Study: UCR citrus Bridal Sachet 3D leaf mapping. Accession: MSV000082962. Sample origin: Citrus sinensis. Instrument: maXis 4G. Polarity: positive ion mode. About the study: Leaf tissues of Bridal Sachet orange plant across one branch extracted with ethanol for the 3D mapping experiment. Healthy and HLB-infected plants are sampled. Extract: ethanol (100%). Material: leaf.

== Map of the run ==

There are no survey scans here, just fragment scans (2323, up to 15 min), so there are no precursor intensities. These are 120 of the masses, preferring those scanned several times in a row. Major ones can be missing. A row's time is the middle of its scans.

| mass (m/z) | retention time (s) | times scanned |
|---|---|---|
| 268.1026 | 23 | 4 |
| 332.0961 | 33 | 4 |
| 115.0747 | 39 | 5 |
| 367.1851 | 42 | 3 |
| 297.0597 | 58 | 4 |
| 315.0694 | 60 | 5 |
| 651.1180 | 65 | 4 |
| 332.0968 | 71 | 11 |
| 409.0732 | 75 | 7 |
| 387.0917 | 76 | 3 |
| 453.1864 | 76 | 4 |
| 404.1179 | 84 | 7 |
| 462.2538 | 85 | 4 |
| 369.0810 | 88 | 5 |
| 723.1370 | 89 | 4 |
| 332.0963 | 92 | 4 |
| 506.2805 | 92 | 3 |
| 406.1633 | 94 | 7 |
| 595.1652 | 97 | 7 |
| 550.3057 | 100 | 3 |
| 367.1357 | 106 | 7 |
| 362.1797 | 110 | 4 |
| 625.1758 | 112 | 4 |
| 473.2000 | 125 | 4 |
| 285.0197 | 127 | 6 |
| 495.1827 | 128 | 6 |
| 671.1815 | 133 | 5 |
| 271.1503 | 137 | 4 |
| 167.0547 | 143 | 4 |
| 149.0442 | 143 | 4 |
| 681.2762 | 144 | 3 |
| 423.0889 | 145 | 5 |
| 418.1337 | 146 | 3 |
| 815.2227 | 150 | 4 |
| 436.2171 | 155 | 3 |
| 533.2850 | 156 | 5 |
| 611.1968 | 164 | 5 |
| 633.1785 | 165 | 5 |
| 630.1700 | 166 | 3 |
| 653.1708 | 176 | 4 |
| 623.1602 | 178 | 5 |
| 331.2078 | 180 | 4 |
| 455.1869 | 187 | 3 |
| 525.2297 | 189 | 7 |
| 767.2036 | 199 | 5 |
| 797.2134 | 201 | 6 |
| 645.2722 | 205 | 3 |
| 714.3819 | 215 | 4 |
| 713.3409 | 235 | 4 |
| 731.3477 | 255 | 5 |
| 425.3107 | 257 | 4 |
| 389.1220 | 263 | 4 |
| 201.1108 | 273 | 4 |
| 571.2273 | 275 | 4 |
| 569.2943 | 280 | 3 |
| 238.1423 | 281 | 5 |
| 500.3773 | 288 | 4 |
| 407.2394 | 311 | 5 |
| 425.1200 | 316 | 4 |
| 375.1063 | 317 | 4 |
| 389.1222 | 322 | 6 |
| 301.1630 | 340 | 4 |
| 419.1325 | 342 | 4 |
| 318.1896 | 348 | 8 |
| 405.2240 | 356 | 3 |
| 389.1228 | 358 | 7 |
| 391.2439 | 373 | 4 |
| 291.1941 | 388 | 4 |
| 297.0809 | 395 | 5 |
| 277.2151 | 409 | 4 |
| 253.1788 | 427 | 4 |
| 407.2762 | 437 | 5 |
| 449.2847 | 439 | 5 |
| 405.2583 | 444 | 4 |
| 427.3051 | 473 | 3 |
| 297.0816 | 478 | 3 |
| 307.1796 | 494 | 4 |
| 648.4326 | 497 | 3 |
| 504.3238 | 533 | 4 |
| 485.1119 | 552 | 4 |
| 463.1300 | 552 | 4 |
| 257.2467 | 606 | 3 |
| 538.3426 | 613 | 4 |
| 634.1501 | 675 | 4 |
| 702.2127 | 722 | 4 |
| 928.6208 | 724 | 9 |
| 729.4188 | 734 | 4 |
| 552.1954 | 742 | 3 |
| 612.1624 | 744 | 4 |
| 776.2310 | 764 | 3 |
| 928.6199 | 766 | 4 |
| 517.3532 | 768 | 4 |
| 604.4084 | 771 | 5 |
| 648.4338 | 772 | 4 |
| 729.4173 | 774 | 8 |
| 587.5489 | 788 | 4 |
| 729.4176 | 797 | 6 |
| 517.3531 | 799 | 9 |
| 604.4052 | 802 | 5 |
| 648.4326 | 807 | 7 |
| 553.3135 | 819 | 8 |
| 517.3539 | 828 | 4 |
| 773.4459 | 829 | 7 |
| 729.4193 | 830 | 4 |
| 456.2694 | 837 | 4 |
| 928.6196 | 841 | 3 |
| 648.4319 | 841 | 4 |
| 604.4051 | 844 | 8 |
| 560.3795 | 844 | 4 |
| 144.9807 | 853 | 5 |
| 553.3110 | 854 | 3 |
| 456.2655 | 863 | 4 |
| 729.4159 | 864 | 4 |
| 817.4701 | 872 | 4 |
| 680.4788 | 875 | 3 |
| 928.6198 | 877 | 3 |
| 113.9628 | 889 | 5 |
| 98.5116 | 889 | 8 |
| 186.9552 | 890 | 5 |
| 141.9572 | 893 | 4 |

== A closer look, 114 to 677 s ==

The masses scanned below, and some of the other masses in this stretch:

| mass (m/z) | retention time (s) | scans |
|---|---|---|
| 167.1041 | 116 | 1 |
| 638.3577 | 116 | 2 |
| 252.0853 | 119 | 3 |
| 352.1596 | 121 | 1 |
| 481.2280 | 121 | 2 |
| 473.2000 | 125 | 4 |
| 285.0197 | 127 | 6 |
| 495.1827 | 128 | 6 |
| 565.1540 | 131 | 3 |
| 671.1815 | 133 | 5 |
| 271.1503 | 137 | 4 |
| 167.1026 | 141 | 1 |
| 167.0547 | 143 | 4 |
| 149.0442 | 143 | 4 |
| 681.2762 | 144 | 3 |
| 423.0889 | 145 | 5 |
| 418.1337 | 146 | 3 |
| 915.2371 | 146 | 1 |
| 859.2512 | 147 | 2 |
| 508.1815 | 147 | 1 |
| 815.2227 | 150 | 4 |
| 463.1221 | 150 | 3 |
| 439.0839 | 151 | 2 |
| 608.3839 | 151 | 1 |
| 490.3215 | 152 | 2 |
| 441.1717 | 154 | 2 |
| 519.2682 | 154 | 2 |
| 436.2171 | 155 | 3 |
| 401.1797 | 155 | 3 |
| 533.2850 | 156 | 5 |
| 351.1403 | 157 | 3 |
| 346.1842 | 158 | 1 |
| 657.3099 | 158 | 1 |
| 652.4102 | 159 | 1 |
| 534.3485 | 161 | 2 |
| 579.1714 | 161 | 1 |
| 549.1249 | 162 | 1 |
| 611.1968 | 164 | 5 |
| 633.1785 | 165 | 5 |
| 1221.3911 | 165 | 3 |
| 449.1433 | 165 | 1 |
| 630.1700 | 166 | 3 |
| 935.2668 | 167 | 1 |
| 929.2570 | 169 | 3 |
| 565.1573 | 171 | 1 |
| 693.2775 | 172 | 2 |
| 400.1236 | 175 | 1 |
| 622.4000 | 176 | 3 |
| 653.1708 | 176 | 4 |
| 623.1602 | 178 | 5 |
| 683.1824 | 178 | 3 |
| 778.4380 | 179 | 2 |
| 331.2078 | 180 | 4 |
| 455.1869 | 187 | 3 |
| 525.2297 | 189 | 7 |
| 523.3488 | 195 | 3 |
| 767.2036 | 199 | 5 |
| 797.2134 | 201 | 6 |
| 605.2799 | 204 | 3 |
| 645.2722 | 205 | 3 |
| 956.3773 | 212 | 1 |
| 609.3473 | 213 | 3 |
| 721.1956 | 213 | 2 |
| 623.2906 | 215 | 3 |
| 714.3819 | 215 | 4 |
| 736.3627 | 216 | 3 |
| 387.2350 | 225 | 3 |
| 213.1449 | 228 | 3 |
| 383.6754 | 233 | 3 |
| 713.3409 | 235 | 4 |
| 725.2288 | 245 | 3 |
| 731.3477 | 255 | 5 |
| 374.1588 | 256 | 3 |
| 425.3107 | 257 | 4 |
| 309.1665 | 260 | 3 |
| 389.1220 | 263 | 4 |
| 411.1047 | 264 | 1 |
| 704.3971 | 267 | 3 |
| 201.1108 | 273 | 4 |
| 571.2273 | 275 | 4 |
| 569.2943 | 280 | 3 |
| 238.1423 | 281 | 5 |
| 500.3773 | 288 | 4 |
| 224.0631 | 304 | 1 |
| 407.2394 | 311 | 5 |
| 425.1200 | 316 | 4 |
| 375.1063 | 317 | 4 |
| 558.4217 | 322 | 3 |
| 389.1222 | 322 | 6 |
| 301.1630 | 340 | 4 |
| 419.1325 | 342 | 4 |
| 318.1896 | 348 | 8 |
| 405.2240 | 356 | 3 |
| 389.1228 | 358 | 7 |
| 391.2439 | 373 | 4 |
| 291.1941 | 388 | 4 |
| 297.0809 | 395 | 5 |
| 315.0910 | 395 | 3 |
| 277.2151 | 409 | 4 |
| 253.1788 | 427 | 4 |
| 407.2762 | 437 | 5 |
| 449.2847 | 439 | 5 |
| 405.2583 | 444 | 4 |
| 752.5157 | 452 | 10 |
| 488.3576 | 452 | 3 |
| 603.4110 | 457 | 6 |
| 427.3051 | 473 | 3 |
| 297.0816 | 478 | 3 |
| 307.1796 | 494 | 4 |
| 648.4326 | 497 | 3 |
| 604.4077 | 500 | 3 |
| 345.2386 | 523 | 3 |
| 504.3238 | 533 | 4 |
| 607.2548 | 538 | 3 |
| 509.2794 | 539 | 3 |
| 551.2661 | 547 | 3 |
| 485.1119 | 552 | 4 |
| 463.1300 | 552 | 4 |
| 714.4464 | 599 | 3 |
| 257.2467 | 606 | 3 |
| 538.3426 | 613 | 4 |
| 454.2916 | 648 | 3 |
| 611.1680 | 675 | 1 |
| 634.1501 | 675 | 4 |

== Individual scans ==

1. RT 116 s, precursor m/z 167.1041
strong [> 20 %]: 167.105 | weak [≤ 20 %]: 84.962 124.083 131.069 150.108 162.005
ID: Tentative composition C6H11N6+. A better scan would help confirm this.

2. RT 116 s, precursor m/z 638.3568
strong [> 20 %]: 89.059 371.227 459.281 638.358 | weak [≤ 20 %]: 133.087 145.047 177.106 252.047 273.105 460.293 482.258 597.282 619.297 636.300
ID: Composition C26H56NO16+; not identified further. A better scan would help confirm this. Confidence 0.95.
Peak assignments:
638.358 C26H56NO16+ precursor
460.293 C23H42NO8+
371.227 C16H35O9+
133.087 C6H13O3+
89.059 C4H9O2+

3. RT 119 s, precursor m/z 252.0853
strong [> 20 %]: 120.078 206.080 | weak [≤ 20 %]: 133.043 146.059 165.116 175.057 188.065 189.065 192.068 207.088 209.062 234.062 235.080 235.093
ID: Tentatively n-carboxyacetyl-d-phenylalanine, O=C(O)CC(=O)NC(Cc1ccccc1)C(=O)O (C12H13NO5, [M+H]+). Confidence 0.51. Likely class: Carboxylic acids and derivatives. A better scan would help confirm this.
Chance of each structure for C12H13NO5 [M+H]+:
n-carboxyacetyl-d-phenylalanine, O=C(O)CC(=O)NC(Cc1ccccc1)C(=O)O, p=51%
not listed, p=49%
Peak assignments:
206.080 C11H12NO3+ (loss of CH2O2)
146.059 C9H8NO+

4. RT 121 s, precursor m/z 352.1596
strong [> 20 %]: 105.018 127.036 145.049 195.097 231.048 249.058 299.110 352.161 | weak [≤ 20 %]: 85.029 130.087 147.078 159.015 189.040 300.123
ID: C14H26NO9+; most likely C14H22O9 as [M+NH4]+. No structure assigned. Confidence 0.93.
Chance of each structure for C14H22O9 [M+NH4]+:
CC(C)=CCOC1OC(COC(=O)CC(=O)O)C(O)C(O)C1O (in silico), p=8%
C=CC(C)(C)OC1OC(COC(=O)CC(=O)O)C(O)C(O)C1O (in silico), p=3%
not listed, p=89%
Peak assignments:
352.161 C14H26NO9+ precursor
299.110 C14H19O7+ (loss of 2 H2O + NH3)
249.058 C9H13O8+
189.040 C7H9O6+
145.049 C6H9O4+
105.018 C3H5O4+
85.029 C4H5O2+

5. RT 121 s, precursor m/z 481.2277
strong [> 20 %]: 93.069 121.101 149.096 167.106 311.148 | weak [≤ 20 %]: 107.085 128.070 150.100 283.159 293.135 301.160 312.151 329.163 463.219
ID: Composition C21H37O12+; not identified further. Confidence 0.94.
Peak assignments:
463.219 C21H35O11+ (loss of H2O)
167.106 C10H15O2+
149.096 C10H13O+
121.101 C9H13+
107.085 C8H11+
93.069 C7H9+

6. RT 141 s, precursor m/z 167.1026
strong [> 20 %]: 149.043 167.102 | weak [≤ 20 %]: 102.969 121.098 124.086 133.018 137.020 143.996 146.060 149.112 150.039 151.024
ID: Reads as siloxane background ion. A better scan would help confirm this. Confidence 0.93.

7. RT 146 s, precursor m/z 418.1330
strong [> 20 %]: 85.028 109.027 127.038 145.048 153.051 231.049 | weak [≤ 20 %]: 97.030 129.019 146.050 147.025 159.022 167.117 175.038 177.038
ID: C17H24NO11+; most likely C17H20O11 as [M+NH4]+. No structure assigned. Confidence 0.83.
Peak assignments:
231.049 C9H11O7+
177.038 C6H9O6+
175.038 C10H7O3+
145.048 C6H9O4+
129.019 C5H5O4+
127.038 C6H7O3+
109.027 C6H5O2+
97.030 C5H5O2+
85.028 C4H5O2+

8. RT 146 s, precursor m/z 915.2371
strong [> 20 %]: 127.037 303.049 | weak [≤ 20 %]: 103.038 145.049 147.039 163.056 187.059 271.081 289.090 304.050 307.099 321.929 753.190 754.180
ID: C39H47O25+; most likely C39H46O25 as [M+H]+. No structure assigned. Confidence 0.87.
Peak assignments:
307.099 C12H19O9+
303.049 C15H11O7+
289.090 C12H17O8+
271.081 C12H15O7+
187.059 C8H11O5+
145.049 C6H9O4+
103.038 C4H7O3+

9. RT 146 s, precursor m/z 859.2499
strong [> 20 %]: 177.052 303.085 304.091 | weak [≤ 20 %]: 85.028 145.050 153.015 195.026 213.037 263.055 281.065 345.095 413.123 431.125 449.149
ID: C37H47O23+; most likely C37H46O23 as [M+H]+. No structure assigned. Confidence 0.88. Likely class: Flavonoids.
Peak assignments:
431.125 C29H19O4+
413.123 C22H21O8+
345.095 C18H17O7+
303.085 C16H15O6+
281.065 C13H13O7+
263.055 C13H11O6+
213.037 C9H9O6+
145.050 C6H9O4+
85.028 C4H5O2+

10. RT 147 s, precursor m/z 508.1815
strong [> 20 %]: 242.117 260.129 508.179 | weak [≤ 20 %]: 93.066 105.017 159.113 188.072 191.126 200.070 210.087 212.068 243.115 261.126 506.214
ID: C24H30NO11+; most likely C24H29NO11 as [M+H]+. No structure assigned. A better scan would help confirm this. Confidence 0.86.
Peak assignments:
508.179 C24H30NO11+ precursor
261.126 C19H17O+
260.129 C15H18NO3+
243.115 C19H15+
242.117 C15H16NO2+
212.068 C13H10NO2+
200.070 C12H10NO2+
191.126 C9H19O4+
188.072 C11H10NO2+
105.017 C3H5O4+

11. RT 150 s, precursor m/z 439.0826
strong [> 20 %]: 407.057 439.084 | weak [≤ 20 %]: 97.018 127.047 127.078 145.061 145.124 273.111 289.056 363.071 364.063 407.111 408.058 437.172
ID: Precursor loses CH4O to 407.057.

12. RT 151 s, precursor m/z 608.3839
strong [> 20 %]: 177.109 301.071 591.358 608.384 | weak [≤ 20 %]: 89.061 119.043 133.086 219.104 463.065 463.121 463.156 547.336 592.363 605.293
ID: Tentative composition C26H58NO14+. A better scan would help confirm this.

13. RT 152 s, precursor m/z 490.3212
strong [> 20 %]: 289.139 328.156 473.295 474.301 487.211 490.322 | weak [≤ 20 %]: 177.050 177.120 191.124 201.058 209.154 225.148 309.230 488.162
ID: Tentative composition C21H48NO11+. A better scan would help confirm this.

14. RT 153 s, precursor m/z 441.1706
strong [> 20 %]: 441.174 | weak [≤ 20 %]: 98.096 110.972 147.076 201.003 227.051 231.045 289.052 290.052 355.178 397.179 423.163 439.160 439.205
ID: Tentative composition C19H30NaO10+. A better scan would help confirm this.

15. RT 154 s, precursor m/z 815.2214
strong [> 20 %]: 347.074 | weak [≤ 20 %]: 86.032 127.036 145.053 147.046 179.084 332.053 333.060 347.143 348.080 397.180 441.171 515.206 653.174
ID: C35H43O22+; most likely C35H42O22 as [M+H]+. No structure assigned. Confidence 0.80.
Peak assignments:
515.206 C24H35O12+
397.180 C27H25O3+
347.143 C26H19O+
347.074 C17H15O8+
333.060 C16H13O8+
179.084 C14H11+

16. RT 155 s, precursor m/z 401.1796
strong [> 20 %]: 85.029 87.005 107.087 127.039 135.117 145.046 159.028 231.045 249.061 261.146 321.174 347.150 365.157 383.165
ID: C19H29O9+; most likely C19H28O9 as [M+H]+. No structure assigned. A better scan would help confirm this. Confidence 0.84.
Peak assignments:
383.165 C19H27O8+ (loss of H2O)
365.157 C19H25O7+ (loss of 2 H2O)
347.150 C19H23O6+ (loss of 3 H2O)
261.146 C16H21O3+
249.061 C9H13O8+
159.028 C6H7O5+
135.117 C10H15+
127.039 C6H7O3+
85.029 C4H5O2+

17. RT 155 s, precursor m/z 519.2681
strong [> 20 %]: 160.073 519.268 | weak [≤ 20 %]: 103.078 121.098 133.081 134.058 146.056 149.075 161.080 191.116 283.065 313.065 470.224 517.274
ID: C27H39N2O8+; most likely C27H38N2O8 as [M+H]+. No structure assigned. A better scan would help confirm this. Confidence 0.72.
Peak assignments:
519.268 C27H39N2O8+ precursor
313.065 C12H13N2O8+
191.116 C11H15N2O+
134.058 C8H8NO+
121.098 C4H13N2O2+

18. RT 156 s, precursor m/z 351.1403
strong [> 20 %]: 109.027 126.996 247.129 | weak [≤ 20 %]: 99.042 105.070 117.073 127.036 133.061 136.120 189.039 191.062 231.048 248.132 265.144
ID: Tentative composition C16H24NaO7+. A better scan would help confirm this. Confidence 0.73.
Peak assignments:
265.144 C15H21O4+ (loss of CH3NaO3)
247.129 C13H20NaO3+
189.039 C7H9O6+
133.061 C7H10NaO+
127.036 C4H8NaO3+
105.070 C8H9+
99.042 C3H8NaO2+

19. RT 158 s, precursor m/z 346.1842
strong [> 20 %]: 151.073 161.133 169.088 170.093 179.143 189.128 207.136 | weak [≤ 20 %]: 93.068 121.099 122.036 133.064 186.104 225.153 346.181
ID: Tentative composition C16H28NO7+. Confidence 0.80.
Peak assignments:
346.181 C16H28NO7+ precursor
207.136 C13H19O2+
189.128 C13H17O+
179.143 C12H19O+
161.133 C12H17+
151.073 C9H11O2+
133.064 C9H9O+
121.099 C9H13+

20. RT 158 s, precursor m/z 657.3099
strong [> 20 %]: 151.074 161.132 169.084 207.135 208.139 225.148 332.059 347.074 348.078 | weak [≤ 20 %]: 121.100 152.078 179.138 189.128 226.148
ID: Tentative composition C32H49O14+. Confidence 0.62.
Peak assignments:
347.074 C17H15O8+
225.148 C13H21O3+
207.135 C13H19O2+
189.128 C13H17O+
169.084 C9H13O3+
161.132 C12H17+
151.074 C9H11O2+
121.100 C9H13+

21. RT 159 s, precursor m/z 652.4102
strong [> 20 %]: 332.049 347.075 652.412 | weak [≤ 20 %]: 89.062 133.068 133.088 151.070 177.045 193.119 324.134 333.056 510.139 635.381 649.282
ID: Tentative composition C28H62NO15+. A better scan would help confirm this.

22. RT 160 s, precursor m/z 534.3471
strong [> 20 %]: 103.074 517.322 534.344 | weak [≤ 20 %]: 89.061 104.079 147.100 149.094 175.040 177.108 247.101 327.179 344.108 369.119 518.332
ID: Tentative composition C23H52NO12+. A better scan would help confirm this.

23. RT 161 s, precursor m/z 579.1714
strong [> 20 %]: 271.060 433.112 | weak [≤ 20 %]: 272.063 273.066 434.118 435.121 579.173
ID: Tentatively Isorhoifolin, CC1OC(OCC2OC(Oc3cc(O)c4c(=O)cc(-c5ccc(O)cc5)oc4c3)C(O)C(O)C2O)C(O)C(O)C1O or a related isomer (C27H30O14, [M+H]+). Confidence 0.68.
Peak assignments:
579.173 C27H31O14+ precursor
433.112 C21H21O10+
271.060 C15H11O5+

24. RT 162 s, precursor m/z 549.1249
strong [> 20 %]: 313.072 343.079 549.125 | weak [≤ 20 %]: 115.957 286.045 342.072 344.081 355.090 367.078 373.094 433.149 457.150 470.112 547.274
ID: Tentative composition C25H25O14+. Confidence 0.55.
Peak assignments:
549.125 C25H25O14+ precursor
433.149 C22H25O9+
367.078 C20H15O7+
343.079 C18H15O7+
313.072 C17H13O6+

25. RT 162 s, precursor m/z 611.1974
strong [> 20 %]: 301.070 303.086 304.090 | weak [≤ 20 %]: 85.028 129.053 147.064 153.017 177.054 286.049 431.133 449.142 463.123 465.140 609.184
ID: Tentative: Hesperidin (C28H34O15, [M+H]+), O(C)c1ccc(C2CC(=O)c3c(O)cc(OC4OC(COC5OC(C)C(O)C(O)C5O)C(O)C(O)C4O)cc3O2)cc1O, or a close isomer. The spectrum does not separate it from Neohesperidin (COc1ccc(C2CC(=O)c3c(O)cc(OC4OC(CO)C(O)C(O)C4OC4OC(C)C(O)C(O)C4O)cc3O2)cc1O).
Peak assignments:
465.140 C22H25O11+
449.142 C22H25O10+
431.133 C22H23O9+
303.086 C16H15O6+
301.070 C16H13O6+
177.054 C10H9O3+
153.017 C7H5O4+
129.053 C6H9O3+
85.028 C4H5O2+

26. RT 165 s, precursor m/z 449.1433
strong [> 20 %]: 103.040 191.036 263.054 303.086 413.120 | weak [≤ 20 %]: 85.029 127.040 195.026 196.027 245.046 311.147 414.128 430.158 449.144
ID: Precursor loses 2 H2O to 413.120, C6H10O4 to 303.086. By mass alone: 85.029 C4H5O2+.

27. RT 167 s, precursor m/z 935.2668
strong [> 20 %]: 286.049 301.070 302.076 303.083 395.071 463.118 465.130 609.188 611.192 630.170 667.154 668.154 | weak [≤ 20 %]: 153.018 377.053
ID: Tentative composition C39H51O26+. Confidence 0.61.
Peak assignments:
611.192 C28H35O15+
609.188 C21H37O20+
377.053 C10H17O15+
303.083 C16H15O6+
301.070 C16H13O6+
153.018 C7H5O4+

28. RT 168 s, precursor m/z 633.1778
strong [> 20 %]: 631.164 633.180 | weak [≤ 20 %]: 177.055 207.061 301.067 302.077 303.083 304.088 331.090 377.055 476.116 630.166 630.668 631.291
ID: Elutes with scan 25, and the two masses fit one molecule, C28H34O15, as [M+H]+ there and [M+Na]+ here. That would make the ion C28H34NaO15+.

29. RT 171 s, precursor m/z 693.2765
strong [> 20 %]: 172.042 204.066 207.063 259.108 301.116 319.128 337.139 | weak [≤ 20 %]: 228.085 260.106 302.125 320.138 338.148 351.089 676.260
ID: C35H41N4O11+; most likely C35H40N4O11 as [M+H]+. No structure assigned. A better scan would help confirm this. Confidence 0.75.
Peak assignments:
338.148 C19H20N3O3+
320.138 C19H18N3O2+
319.128 C16H19N2O5+
301.116 C16H17N2O4+
259.108 C14H15N2O3+
228.085 C10H14NO5+
207.063 C11H11O4+
204.066 C11H10NO3+

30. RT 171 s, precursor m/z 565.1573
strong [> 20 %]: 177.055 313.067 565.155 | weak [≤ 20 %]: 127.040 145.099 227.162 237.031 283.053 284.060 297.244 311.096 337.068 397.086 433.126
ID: Tentative composition C26H29O14+. A better scan would help confirm this. Confidence 0.90.
Peak assignments:
565.155 C26H29O14+ precursor
433.126 C25H21O7+
397.086 C21H17O8+
337.068 C19H13O6+
313.067 C17H13O6+
311.096 C11H19O10+
177.055 C10H9O3+
145.099 C11H13+
127.040 C6H7O3+

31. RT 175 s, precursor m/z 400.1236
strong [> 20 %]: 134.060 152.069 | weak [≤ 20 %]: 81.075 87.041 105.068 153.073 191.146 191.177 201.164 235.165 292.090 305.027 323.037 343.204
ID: Tentative composition C17H22NO10+. A better scan would help confirm this. Confidence 0.77.
Peak assignments:
323.037 C14H11O9+
305.027 C14H9O8+
152.069 C8H10NO2+
134.060 C8H8NO+

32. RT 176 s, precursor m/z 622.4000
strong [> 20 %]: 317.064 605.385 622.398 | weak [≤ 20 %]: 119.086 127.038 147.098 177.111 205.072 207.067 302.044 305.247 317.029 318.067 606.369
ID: Tentative composition C27H60NO14+. A better scan would help confirm this.

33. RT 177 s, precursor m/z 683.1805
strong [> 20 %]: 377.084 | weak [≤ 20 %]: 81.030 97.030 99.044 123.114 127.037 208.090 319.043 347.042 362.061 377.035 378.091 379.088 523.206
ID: C30H35O18+; most likely C30H34O18 as [M+H]+. No structure assigned. Confidence 0.88.
Peak assignments:
377.084 C18H17O9+
377.035 C13H13O13+
319.043 C15H11O8+
99.044 C5H7O2+

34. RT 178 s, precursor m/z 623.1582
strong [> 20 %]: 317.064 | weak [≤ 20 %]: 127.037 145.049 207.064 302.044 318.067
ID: Tentatively COc1cc(-c2oc3cc(O)cc(O)c3c(=O)c2OC2OC(COC(=O)CC(C)(O)CC(=O)O)C(O)C(O)C2O)ccc1O or a related isomer (C28H30O16, [M+H]+). Confidence 0.55.
Peak assignments:
317.064 C16H13O7+
207.064 C11H11O4+
145.049 C6H9O4+
127.037 C6H7O3+

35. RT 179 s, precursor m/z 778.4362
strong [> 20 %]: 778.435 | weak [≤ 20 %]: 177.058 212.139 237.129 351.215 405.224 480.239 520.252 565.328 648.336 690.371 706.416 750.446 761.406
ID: Tentative composition C32H69NNaO18+. This ion alone may not settle the call. Confidence 0.51.
Peak assignments:
778.435 C32H69NNaO18+ precursor
761.406 C32H66NaO18+ (loss of NH3)
706.416 C31H64NO16+
237.129 C17H17O+

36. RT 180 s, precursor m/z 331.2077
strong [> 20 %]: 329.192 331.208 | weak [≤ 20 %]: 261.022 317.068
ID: Tentative composition C15H32NaO6+. This ion alone may not settle the call.

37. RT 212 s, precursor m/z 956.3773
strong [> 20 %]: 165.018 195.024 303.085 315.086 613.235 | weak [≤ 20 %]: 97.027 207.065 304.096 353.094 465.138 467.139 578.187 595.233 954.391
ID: Tentative composition C44H62NO22+. This ion alone may not settle the call. Confidence 0.87.
Peak assignments:
613.235 C25H41O17+
595.233 C29H39O13+
465.138 C22H25O11+
315.086 C17H15O6+
304.096 C19H14NO3+
303.085 C16H15O6+
207.065 C11H11O4+
165.018 C8H5O4+
97.027 C5H5O2+

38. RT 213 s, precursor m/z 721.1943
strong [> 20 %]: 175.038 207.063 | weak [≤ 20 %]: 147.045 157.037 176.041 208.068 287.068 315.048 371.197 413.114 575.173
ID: Tentative composition C33H37O18+. Confidence 0.67.
Peak assignments:
575.173 C28H31O13+
413.114 C11H25O16+
315.048 C16H11O7+
207.063 C11H11O4+
175.038 C10H7O3+
147.045 C9H7O2+

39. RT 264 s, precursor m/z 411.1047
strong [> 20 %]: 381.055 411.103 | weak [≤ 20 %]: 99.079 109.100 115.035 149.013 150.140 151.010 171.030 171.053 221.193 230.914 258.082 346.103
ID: Tentative composition C20H20NaO8+. A better scan would help confirm this.

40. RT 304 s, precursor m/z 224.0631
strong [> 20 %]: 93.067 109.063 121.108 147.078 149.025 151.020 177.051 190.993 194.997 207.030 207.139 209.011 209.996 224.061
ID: Unknown.

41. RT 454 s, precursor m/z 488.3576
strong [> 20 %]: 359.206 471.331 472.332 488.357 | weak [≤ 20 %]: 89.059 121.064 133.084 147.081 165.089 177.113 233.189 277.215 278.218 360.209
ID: [M+NH4]+ of C26H46O7, probably CC(C)(C)CC(C)(C)c1ccc(OCCOCCOCCOCCOCCOCCO)cc1. Confidence 0.76. Likely class: Benzene and substituted derivatives.
Chance of each structure for C26H46O7 [M+NH4]+:
CC(C)(C)CC(C)(C)c1ccc(OCCOCCOCCOCCOCCOCCO)cc1, p=76%
not listed, p=24%
Peak assignments:
488.357 C26H50NO7+ precursor
471.331 C26H47O7+ (loss of NH3)
359.206 C18H31O7+ from *c1ccc(OCCOCCOCCOCCOCCOCCO)cc1
233.189 C16H25O+ from *CCOc1ccc(C(C)(C)CC(C)(C)C)cc1
165.089 C10H13O2+
147.081 C10H11O+
121.064 C8H9O+

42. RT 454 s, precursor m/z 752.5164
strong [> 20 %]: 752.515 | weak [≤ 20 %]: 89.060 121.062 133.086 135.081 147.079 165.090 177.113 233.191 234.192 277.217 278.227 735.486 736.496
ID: C38H74NO13+; most likely C38H70O13 as [M+NH4]+. No structure assigned. A better scan would help confirm this. Confidence 0.92.
Chance of each structure for C38H70O13 [M+NH4]+:
CC(C)(C)CC(C)(C)c1ccc(OCCOCCOCCOCCOCCOCCOCCOCCOCCOCCOCCOCCO)cc1, p=25%
CCCCCCCCc1ccc(OCCOCCOCCOCCOCCOCCOCCOCCOCCOCCOCCOCCO)cc1, p=15%
not listed, p=60%
Peak assignments:
752.515 C38H74NO13+ precursor
735.486 C38H71O13+ (loss of NH3)
277.217 C18H29O2+
233.191 C16H25O+
177.113 C8H17O4+
165.090 C10H13O2+
147.079 C10H11O+
135.081 C9H11O+
133.086 C6H13O3+
89.060 C4H9O2+

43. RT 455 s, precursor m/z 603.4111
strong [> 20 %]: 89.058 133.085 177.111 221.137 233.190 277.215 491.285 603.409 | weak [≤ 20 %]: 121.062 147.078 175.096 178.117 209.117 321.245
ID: C32H59O10+; most likely C32H58O10 as [M+H]+. No structure assigned. A better scan would help confirm this. Confidence 0.89.
Chance of each structure for C32H58O10 [M+H]+:
Igepal CA, CC(C)(C)CC(C)(C)c1ccc(OCCOCCOCCOCCOCCOCCOCCOCCOCCO)cc1, p=21%
not listed, p=79%
Peak assignments:
603.409 C32H59O10+ precursor
491.285 C24H43O10+
277.215 C18H29O2+
233.190 C16H25O+
221.137 C10H21O5+
209.117 C12H17O3+
177.111 C8H17O4+
175.096 C8H15O4+
133.085 C6H13O3+
89.058 C4H9O2+

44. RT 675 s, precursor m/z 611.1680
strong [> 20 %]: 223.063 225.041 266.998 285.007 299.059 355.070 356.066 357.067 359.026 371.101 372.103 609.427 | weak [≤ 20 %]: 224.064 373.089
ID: Reads as siloxane background ion. Confidence 0.95.

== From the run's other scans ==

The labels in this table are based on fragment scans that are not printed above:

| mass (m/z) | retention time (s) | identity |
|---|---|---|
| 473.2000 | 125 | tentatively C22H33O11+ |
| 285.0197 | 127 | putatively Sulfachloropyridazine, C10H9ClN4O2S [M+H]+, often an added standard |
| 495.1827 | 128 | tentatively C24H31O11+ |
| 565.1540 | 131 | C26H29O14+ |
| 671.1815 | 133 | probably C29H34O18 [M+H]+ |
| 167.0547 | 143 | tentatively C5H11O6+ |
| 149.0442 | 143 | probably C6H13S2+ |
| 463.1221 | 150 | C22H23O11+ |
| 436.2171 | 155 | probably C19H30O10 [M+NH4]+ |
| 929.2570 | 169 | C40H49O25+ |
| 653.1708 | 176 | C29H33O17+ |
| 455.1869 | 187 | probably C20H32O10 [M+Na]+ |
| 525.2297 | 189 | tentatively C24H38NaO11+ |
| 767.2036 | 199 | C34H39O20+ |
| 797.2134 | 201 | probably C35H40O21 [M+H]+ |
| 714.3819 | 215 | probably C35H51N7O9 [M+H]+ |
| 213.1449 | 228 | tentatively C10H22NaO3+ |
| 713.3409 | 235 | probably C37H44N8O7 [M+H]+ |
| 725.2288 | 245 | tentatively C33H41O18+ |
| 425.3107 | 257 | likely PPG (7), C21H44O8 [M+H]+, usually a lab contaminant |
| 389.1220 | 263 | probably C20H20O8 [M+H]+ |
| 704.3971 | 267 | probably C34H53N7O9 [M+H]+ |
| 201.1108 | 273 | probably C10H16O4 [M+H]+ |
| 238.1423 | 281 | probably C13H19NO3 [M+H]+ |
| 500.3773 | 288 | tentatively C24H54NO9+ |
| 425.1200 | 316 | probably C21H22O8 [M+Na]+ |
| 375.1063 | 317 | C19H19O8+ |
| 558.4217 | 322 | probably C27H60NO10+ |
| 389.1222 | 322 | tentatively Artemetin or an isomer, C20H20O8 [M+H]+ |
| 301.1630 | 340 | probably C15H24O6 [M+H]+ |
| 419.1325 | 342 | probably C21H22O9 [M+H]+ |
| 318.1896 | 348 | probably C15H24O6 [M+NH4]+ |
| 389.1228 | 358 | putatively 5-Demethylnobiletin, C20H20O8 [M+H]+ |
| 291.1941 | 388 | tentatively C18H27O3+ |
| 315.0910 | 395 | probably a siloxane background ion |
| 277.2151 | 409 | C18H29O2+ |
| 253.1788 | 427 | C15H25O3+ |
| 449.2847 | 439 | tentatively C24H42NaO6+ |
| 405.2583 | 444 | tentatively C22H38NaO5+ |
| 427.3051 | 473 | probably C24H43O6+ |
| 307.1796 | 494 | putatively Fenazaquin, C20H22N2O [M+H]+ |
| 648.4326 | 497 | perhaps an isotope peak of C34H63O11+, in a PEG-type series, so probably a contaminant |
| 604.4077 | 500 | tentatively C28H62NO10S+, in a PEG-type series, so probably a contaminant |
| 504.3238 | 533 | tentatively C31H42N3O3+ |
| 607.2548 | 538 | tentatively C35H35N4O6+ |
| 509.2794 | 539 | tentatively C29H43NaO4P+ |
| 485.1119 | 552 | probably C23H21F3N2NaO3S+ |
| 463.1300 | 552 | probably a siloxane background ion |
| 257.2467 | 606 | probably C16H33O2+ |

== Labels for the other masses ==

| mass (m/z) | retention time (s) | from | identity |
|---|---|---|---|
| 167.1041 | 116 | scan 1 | tentatively C6H11N6+ |
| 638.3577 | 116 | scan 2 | probably C26H56NO16+ |
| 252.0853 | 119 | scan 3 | tentatively n-carboxyacetyl-d-phenylalanine, C12H13NO5 [M+H]+ |
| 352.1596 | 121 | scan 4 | probably C14H22O9 [M+NH4]+ |
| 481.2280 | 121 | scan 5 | C21H37O12+ |
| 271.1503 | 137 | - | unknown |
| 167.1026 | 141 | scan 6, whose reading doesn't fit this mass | unknown |
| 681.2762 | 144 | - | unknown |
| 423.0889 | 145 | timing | probably [M+Na]+ of the molecule that gives 418.1337 (C17H20O11) |
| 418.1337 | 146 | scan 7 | probably C17H20O11 [M+NH4]+ |
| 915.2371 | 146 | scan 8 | probably C39H46O25 [M+H]+ |
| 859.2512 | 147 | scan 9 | probably C37H46O23 [M+H]+ |
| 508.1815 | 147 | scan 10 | probably C24H29NO11 [M+H]+ |
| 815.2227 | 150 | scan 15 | probably C35H42O22 [M+H]+ |
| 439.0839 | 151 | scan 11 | unknown |
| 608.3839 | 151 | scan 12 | tentatively C26H58NO14+ |
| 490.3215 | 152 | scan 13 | tentatively C21H48NO11+, in a PEG-type series, so probably a contaminant |
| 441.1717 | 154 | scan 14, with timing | probably [M+Na]+ of the molecule that gives 436.2171 (C19H30O10) |
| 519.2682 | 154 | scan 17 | probably C27H38N2O8 [M+H]+ |
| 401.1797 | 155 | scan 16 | probably C19H28O9 [M+H]+ |
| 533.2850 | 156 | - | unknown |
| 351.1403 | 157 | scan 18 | tentatively C16H24NaO7+ |
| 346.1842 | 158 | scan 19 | tentatively C16H28NO7+ |
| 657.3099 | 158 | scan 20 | tentatively C32H49O14+ |
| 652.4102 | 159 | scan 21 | tentatively C28H62NO15+ |
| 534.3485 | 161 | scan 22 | tentatively C23H52NO12+, in a PEG-type series, so probably a contaminant |
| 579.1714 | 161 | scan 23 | tentatively Isorhoifolin or an isomer, C27H30O14 [M+H]+ |
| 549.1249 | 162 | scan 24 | tentatively C25H25O14+ |
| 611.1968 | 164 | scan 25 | tentatively Hesperidin or an isomer, C28H34O15 [M+H]+ |
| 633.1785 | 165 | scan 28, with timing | probably [M+Na]+ of the molecule that gives 611.1968 (tentatively Hesperidin or an isomer) |
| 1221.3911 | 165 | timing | probably [2M+H]+ of the molecule that gives 611.1968 (tentatively Hesperidin or an isomer) |
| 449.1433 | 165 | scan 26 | unknown |
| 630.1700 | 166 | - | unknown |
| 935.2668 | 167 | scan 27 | tentatively C39H51O26+ |
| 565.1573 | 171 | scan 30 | tentatively C26H29O14+ |
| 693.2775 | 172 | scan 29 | probably C35H40N4O11 [M+H]+ |
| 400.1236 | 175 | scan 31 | tentatively C17H22NO10+ |
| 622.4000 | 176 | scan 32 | tentatively C27H60NO14+, in a PEG-type series, so probably a contaminant |
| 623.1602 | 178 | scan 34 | tentatively COc1cc(-c2oc3cc(O)cc(O)c3c(=O)c2OC2OC(COC(=O)CC(C)(O)CC(=O)O)C(O)C(O)C2O)ccc1O or an isomer, C28H30O16 [M+H]+ |
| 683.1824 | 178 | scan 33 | probably C30H34O18 [M+H]+ |
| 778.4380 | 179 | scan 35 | tentatively C32H69NNaO18+ |
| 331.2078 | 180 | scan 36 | tentatively C15H32NaO6+ |
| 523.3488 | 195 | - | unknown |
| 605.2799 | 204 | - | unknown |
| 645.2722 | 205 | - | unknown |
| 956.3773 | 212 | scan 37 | tentatively C44H62NO22+ |
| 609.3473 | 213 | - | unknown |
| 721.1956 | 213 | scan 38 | tentatively C33H37O18+ |
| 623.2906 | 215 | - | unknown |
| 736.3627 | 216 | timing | probably [M+Na]+ of the molecule that gives 714.3819 (C35H51N7O9) |
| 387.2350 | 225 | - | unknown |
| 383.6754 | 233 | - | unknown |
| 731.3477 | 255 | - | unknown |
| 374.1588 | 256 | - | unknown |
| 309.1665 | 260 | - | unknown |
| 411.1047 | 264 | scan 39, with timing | probably [M+Na]+ of the molecule that gives 389.1220 (C20H20O8) |
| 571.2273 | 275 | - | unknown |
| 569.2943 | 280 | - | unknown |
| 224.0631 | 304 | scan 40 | unknown |
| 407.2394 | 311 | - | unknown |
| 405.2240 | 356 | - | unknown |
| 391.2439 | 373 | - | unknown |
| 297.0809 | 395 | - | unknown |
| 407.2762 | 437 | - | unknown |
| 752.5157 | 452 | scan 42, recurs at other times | probably C38H70O13 [M+NH4]+ (perhaps background, or a peak's tail) |
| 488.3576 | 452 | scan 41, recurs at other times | likely CC(C)(C)CC(C)(C)c1ccc(OCCOCCOCCOCCOCCOCCO)cc1, C26H46O7 [M+NH4]+, usually a lab contaminant (perhaps background, or a peak's tail) |
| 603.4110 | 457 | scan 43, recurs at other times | probably C32H58O10 [M+H]+ (perhaps background, or a peak's tail) |
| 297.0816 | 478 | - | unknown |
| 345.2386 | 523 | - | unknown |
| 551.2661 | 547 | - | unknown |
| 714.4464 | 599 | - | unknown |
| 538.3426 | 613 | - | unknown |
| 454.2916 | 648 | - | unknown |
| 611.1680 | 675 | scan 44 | probably a siloxane background ion |
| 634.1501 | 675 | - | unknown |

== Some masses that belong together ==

- At 146 s, 2 masses probably come from one molecule, C17H20O11: 418.1337 [M+NH4]+ and 423.0889 [M+Na]+.
- At 155 s, 2 masses probably come from one molecule, C19H30O10: 436.2171 [M+NH4]+ and 441.1717 [M+Na]+.
- At 164 s, 3 masses probably come from one molecule, tentatively Hesperidin or an isomer (C28H34O15): 611.1968 [M+H]+, 633.1785 [M+Na]+ and 1221.3911 [2M+H]+.
- At 215 s, 2 masses probably come from one molecule, C35H51N7O9: 714.3819 [M+H]+ and 736.3627 [M+Na]+.
- At 263 s, 2 masses probably come from one molecule, C20H20O8: 389.1220 [M+H]+ and 411.1047 [M+Na]+.